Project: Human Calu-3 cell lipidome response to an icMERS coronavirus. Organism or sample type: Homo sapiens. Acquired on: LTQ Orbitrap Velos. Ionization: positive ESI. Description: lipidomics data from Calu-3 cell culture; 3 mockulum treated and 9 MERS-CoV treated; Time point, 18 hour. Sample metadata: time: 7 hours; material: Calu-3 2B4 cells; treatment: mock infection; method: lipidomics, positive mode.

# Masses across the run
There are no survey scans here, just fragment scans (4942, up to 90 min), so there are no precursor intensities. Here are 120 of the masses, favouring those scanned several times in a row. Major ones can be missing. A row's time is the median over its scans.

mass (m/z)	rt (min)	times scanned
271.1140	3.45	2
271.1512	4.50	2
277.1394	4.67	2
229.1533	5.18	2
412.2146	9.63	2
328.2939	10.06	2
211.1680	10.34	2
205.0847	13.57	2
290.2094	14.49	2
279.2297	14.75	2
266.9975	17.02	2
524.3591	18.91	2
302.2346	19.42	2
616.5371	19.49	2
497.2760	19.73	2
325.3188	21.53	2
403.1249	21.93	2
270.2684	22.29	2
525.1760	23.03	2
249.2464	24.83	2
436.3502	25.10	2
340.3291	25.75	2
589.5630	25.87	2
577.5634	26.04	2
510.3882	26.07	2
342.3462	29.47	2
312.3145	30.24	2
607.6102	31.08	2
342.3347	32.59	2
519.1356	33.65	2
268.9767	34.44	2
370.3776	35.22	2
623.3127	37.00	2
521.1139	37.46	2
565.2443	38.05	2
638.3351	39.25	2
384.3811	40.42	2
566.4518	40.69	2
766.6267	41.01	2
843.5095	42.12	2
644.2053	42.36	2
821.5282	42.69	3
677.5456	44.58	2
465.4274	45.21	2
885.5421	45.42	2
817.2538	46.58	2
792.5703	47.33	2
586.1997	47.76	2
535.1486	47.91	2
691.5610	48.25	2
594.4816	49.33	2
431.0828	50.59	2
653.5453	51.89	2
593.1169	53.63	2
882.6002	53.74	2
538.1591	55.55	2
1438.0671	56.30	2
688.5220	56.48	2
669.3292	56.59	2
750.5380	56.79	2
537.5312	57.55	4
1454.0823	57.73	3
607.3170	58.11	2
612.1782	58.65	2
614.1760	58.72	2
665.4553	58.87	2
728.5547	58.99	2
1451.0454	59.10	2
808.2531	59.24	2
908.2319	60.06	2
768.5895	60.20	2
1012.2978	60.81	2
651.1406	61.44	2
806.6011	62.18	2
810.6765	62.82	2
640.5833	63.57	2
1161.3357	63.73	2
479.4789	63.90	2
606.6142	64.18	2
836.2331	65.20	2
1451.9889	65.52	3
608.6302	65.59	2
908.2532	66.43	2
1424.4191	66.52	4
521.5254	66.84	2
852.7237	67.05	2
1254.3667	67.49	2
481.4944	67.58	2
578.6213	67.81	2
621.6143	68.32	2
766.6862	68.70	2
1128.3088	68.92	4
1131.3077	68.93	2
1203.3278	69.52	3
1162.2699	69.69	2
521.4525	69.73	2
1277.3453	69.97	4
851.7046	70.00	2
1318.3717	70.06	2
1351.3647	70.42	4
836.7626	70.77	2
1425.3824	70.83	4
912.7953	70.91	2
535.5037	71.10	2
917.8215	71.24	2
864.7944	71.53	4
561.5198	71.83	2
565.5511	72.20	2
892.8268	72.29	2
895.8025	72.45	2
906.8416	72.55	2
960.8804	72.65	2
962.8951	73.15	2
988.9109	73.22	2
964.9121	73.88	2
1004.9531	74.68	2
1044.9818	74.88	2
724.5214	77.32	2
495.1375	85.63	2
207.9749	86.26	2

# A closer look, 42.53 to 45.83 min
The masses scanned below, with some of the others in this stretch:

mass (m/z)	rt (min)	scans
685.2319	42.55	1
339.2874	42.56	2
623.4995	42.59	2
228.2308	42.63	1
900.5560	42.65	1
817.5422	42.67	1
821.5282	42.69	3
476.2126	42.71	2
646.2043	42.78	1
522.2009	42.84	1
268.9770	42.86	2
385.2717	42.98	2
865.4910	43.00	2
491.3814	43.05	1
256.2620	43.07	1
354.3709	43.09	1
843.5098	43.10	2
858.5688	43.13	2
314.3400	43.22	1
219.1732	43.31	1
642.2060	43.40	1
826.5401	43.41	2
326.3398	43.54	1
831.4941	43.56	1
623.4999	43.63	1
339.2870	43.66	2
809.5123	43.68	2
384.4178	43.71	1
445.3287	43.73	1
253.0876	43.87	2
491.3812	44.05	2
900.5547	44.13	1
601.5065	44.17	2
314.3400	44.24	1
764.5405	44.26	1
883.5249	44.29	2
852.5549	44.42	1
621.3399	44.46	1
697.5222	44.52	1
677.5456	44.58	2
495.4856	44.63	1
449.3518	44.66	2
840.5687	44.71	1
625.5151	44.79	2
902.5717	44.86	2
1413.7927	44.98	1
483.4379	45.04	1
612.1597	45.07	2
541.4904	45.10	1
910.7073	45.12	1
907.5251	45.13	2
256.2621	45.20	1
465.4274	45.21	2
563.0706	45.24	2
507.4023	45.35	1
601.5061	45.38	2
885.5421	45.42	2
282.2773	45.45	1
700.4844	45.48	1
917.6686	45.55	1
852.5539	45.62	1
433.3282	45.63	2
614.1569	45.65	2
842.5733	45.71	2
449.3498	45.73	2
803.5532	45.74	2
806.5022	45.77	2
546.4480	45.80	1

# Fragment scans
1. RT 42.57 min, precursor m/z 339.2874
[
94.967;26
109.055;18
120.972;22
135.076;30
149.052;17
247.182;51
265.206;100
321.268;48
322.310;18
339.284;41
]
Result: Tentative composition C21H39O3+. This scan alone may not settle the call. Some main peaks are unassigned, so the spectrum may be mixed.

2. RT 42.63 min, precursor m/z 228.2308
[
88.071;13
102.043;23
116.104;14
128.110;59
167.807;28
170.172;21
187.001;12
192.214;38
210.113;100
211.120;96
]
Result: Tentative composition C14H30NO+. This scan alone may not settle the call. Some main peaks are unassigned, so the spectrum may be mixed.

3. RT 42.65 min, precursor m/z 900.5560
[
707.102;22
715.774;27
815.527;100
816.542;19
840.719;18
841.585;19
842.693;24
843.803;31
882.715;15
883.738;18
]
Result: Tentative composition C47H83NO13P+. This ion alone may not settle the call.

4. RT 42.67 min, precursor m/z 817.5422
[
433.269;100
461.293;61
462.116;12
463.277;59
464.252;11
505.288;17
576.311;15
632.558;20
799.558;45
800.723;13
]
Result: Tentatively the lipid PC 38:9 (C46H74NO8P, [M+NH4]+). This scan alone may not settle the call. Confidence 0.64.

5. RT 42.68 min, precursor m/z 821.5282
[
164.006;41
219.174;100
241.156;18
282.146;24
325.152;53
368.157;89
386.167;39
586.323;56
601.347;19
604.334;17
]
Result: Ion C46H78O10P+, likely [M+H]+ of C46H77O10P; structure open. This scan alone may not settle the call. Confidence 0.74.

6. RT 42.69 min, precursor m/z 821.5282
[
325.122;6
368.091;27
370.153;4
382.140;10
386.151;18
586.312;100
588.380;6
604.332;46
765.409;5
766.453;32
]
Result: Tentative composition C46H78O10P+. This scan alone may not settle the call.

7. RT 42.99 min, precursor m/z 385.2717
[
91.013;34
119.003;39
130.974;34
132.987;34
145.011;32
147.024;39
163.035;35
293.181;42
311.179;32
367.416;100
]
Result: Composition C25H37O3+; not identified further. This scan alone may not settle the call. Some main peaks are unassigned, so the spectrum may be mixed.

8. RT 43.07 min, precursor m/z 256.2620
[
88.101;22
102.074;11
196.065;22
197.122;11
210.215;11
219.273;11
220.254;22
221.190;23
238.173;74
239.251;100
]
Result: Tentative composition C16H34NO+. Some main peaks are unassigned, so the spectrum may be mixed.

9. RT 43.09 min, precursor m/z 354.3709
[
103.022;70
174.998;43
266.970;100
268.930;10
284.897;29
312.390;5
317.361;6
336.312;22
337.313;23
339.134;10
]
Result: Tentative composition C23H48NO+. This scan alone may not settle the call.

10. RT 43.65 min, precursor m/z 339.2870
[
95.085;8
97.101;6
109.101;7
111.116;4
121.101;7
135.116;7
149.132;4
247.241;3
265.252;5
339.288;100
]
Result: Ion C21H39O3+, likely [M+H-H2O]+ of C21H40O4; structure open. Confidence 0.84.

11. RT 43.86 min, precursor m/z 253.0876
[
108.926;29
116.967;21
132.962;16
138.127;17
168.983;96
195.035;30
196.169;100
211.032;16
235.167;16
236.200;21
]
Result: Unknown.

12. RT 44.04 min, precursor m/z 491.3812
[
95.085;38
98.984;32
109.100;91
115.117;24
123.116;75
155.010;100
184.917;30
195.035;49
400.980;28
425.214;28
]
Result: Tentative composition C29H51N2O4+. This scan alone may not settle the call.

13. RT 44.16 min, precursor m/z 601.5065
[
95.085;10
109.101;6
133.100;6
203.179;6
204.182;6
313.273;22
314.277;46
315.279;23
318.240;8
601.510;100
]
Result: Fragments with one fitting formula: 133.100 C10H13+, 109.101 C8H13+, 95.085 C7H11+.

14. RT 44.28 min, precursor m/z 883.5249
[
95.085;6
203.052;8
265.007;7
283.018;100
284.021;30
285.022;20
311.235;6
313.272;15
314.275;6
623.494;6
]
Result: Tentatively the lipid PI 36:3 (C45H81O13P, [M+Na]+). Confidence 0.56.

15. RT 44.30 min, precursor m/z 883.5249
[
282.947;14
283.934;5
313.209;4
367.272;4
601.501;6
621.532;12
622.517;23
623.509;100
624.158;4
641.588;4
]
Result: Tentatively the lipid PI 38:6 (C47H79O13P, [M+H]+). This ion alone may not settle the call. Confidence 0.61.

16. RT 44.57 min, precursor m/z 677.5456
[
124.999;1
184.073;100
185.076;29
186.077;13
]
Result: Likely inorganic or metal-containing ion. This scan alone may not settle the call. Confidence 0.78.

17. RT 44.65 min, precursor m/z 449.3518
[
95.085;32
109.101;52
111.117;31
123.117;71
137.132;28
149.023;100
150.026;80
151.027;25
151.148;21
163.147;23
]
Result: Fragments with one fitting formula: 137.132 C10H17+, 123.117 C9H15+, 111.117 C8H15+, 109.101 C8H13+, 95.085 C7H11+.

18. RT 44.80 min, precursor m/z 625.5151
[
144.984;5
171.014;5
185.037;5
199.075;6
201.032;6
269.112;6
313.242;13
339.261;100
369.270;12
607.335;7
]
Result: Tentative composition C41H69O4+. This scan alone may not settle the call. Some main peaks are unassigned, so the spectrum may be mixed.

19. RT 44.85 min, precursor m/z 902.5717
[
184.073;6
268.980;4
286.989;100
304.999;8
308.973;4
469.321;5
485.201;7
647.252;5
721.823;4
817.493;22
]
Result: Tentatively the lipid PI 38:5 (C47H81O13P, [M+NH4]+). This ion alone may not settle the call. Confidence 0.64.

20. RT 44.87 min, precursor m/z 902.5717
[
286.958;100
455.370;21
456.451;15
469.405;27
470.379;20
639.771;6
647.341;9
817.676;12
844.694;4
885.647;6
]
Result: Composition C47H85NO13P+; not identified further. Confidence 0.90. Class: Glycerophospholipids. This ion alone may not settle the call.

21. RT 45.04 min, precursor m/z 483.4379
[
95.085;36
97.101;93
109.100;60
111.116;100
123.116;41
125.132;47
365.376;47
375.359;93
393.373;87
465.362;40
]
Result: Tentative composition C30H59O4+. This scan alone may not settle the call. Confidence 0.83.
Structure candidates for C30H58O4 [M+H]+, most likely first:
  12% CCCCCCCCCCC(O)C1CCC(C2CCC(C(O)CCCCCCCCCC)O2)O1
  8% CCCCCCCCCCCCCCC(O)C1CCC(C2CCC(C(O)CCCCCC)O2)O1
  7% CCCCCCCCCCCCC(O)C1CCC(C2CCC(C(O)CCCCCCCC)O2)O1
  3% Equisetolic acid, O=C(O)CCCCCCCCCCCCCCCCCCCCCCCCCCCCC(=O)O
  70% other

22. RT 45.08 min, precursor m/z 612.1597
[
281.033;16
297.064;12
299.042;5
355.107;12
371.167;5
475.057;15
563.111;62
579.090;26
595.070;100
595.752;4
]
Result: Likely siloxane background ion. This scan alone may not settle the call. Confidence 0.93.

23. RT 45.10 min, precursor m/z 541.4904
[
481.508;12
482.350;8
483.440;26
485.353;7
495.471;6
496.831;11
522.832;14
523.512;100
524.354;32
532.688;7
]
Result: Tentative composition C32H65N2O4+. This scan alone may not settle the call.

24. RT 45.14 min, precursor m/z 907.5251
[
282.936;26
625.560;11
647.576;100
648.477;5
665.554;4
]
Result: Ion C47H81NaO13P+, likely [M+Na]+ of C47H81O13P; structure open. Confidence 0.91. Class: Glycerophospholipids. This scan alone may not settle the call.

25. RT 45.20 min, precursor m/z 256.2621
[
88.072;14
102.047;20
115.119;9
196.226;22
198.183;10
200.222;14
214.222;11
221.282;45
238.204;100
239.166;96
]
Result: Tentative composition C16H34NO+. Some main peaks are unassigned, so the spectrum may be mixed.

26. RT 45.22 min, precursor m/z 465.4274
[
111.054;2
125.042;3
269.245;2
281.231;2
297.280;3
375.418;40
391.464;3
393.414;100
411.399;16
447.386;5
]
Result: Tentative composition C30H57O3+. This ion alone may not settle the call. Some main peaks are unassigned, so the spectrum may be mixed.

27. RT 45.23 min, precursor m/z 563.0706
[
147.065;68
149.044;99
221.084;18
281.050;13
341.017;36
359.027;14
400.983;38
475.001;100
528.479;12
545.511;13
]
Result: Likely siloxane background ion. Confidence 0.95.

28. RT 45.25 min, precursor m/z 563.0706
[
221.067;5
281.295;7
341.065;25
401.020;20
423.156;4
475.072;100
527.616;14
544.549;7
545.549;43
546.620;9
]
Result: Likely siloxane background ion. This scan alone may not settle the call. Confidence 0.93.

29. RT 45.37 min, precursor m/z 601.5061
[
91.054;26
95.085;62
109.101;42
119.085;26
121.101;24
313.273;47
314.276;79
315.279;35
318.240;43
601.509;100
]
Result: Fragments with one fitting formula: 121.101 C9H13+, 119.085 C9H11+, 109.101 C8H13+, 95.085 C7H11+, 91.054 C7H7+. Often a marker: 91.054 (benzyl or tropylium); isomers are possible.

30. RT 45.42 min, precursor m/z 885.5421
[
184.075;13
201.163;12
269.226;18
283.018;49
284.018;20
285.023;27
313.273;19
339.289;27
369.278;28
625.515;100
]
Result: Ion C47H82O13P+, likely [M+H]+ of C47H81O13P; structure open. Confidence 0.73.

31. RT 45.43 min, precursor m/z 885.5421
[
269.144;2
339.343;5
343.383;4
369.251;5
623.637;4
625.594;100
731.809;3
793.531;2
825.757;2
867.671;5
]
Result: Tentative composition C47H82O13P+. This scan alone may not settle the call.

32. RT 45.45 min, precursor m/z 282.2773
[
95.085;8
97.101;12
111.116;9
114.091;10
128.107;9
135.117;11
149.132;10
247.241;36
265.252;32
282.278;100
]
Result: Precursor loses NH3 to 265.252, H2O + NH3 to 247.241. Tentatively the lipid FA 18:1 amide (C18H35NO, [M+H]+). Confidence 0.61.

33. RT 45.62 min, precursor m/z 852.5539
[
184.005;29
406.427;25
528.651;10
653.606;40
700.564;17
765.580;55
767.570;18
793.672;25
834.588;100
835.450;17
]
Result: Tentative composition C43H83NO13P+.

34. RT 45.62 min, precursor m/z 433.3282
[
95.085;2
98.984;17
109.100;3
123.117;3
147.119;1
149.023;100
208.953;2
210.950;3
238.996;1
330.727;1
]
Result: Tentative composition C27H45O4+. Confidence 0.58.
Structure candidates for C27H44O4 [M+H]+, most likely first:
  16% 2-O-decyl 1-O-nonyl benzene-1,2-dicarboxylate, CCCCCCCCCCOC(=O)c1ccccc1C(=O)OCCCCCCCCC
  84% other

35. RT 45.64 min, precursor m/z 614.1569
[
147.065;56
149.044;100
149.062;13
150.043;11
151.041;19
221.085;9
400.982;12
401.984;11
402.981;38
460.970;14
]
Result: Likely siloxane background ion. Confidence 0.95.

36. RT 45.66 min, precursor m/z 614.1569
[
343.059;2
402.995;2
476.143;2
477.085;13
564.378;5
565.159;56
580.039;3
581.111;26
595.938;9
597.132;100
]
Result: Likely siloxane background ion. This scan alone may not settle the call. Confidence 0.93.

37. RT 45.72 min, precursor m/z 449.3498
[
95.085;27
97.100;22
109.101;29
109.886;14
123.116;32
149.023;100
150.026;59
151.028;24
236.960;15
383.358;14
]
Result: Fragments with one fitting formula: 123.116 C9H15+, 109.101 C8H13+, 97.100 C7H13+, 95.085 C7H11+.

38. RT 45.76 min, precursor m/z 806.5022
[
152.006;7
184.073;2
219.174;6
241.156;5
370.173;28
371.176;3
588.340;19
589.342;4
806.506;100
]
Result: [M+Na]+ of C48H69N3O6; a weak lead is CC(C)Cc1cc(Cn2c(=O)n(Cc3cc(CC(C)C)c(O)c(C(C)(C)C)c3)c(=O)n(Cc3cc(CC(C)C)c(O)c(C(C)(C)C)c3)c2=O)cc(C(C)(C)C)c1O or something close to it. Confidence 0.51. Class: Benzene and substituted derivatives.

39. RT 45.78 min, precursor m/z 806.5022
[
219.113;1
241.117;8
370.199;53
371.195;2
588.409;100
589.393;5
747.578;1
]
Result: Ion C48H69N3NaO6+, likely [M+Na]+ of C48H69N3O6; structure open. Confidence 0.75. Class: Benzene and substituted derivatives. This scan alone may not settle the call.

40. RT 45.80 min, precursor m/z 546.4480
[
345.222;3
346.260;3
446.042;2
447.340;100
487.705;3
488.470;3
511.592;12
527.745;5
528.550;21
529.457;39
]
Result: Tentative composition C34H60NO4+. Some main peaks are unassigned, so the spectrum may be mixed.

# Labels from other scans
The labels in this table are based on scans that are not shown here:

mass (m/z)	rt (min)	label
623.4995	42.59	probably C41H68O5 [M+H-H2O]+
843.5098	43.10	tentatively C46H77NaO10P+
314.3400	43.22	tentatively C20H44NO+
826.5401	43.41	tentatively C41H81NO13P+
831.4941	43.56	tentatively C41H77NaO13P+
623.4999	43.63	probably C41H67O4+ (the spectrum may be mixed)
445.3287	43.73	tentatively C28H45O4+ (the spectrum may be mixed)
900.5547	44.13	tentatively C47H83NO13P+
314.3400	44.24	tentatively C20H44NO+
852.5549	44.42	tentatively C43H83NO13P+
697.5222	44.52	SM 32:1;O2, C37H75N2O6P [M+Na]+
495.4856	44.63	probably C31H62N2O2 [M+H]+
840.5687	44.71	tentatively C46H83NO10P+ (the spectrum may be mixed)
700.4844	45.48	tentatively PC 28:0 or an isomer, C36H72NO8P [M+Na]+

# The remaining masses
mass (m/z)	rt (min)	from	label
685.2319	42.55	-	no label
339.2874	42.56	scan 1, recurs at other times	tentatively C21H39O3+ (the spectrum may be mixed) (perhaps background, or a peak's tail)
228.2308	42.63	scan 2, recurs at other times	tentatively C14H30NO+ (the spectrum may be mixed) (perhaps background, or a peak's tail)
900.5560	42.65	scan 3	tentatively C47H83NO13P+
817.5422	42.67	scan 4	tentatively PC 38:9, C46H74NO8P [M+NH4]+
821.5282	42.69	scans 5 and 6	probably C46H77O10P [M+H]+
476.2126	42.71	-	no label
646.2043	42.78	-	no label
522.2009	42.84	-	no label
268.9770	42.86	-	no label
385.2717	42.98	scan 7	probably C25H37O3+ (the spectrum may be mixed)
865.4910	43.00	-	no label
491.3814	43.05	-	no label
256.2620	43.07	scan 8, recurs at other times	tentatively C16H34NO+ (the spectrum may be mixed) (perhaps background, or a peak's tail)
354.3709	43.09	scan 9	tentatively C23H48NO+
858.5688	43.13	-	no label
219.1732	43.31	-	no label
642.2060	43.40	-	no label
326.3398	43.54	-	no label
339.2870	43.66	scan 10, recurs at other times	probably C21H40O4 [M+H-H2O]+ (perhaps background, or a peak's tail)
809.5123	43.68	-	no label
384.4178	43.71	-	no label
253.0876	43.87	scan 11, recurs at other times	no label (perhaps background, or a peak's tail)
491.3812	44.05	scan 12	tentatively C29H51N2O4+
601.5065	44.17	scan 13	no label
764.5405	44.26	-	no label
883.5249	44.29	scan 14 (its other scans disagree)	tentatively PI 36:3, C45H81O13P [M+Na]+
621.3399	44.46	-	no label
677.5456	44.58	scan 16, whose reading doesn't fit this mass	no label
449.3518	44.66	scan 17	no label
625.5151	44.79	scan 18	tentatively C41H69O4+ (the spectrum may be mixed)
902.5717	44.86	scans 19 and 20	tentatively PI 38:5, C47H81O13P [M+NH4]+
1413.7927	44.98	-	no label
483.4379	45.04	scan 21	tentatively C30H59O4+
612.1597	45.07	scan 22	probably a siloxane background ion
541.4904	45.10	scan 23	tentatively C32H65N2O4+
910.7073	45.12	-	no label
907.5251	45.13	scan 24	probably C47H81O13P [M+Na]+
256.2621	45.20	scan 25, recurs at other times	tentatively C16H34NO+ (the spectrum may be mixed) (perhaps background, or a peak's tail)
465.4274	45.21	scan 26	tentatively C30H57O3+ (the spectrum may be mixed)
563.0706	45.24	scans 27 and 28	probably a siloxane background ion
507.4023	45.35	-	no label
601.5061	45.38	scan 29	no label
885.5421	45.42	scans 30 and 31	probably C47H81O13P [M+H]+
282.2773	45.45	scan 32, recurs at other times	tentatively FA 18:1 amide, C18H35NO [M+H]+, usually a lab contaminant (perhaps background, or a peak's tail)
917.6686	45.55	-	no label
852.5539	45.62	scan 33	tentatively C43H83NO13P+
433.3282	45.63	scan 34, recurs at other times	tentatively C27H45O4+ (perhaps background, or a peak's tail)
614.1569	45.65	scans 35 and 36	probably a siloxane background ion
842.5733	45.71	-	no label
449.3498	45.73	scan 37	no label
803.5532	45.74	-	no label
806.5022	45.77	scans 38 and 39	tentatively CC(C)Cc1cc(Cn2c(=O)n(Cc3cc(CC(C)C)c(O)c(C(C)(C)C)c3)c(=O)n(Cc3cc(CC(C)C)c(O)c(C(C)(C)C)c3)c2=O)cc(C(C)(C)C)c1O or an isomer, C48H69N3O6 [M+Na]+, usually a lab contaminant
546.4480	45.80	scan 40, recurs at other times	tentatively C34H60NO4+ (the spectrum may be mixed) (perhaps background, or a peak's tail)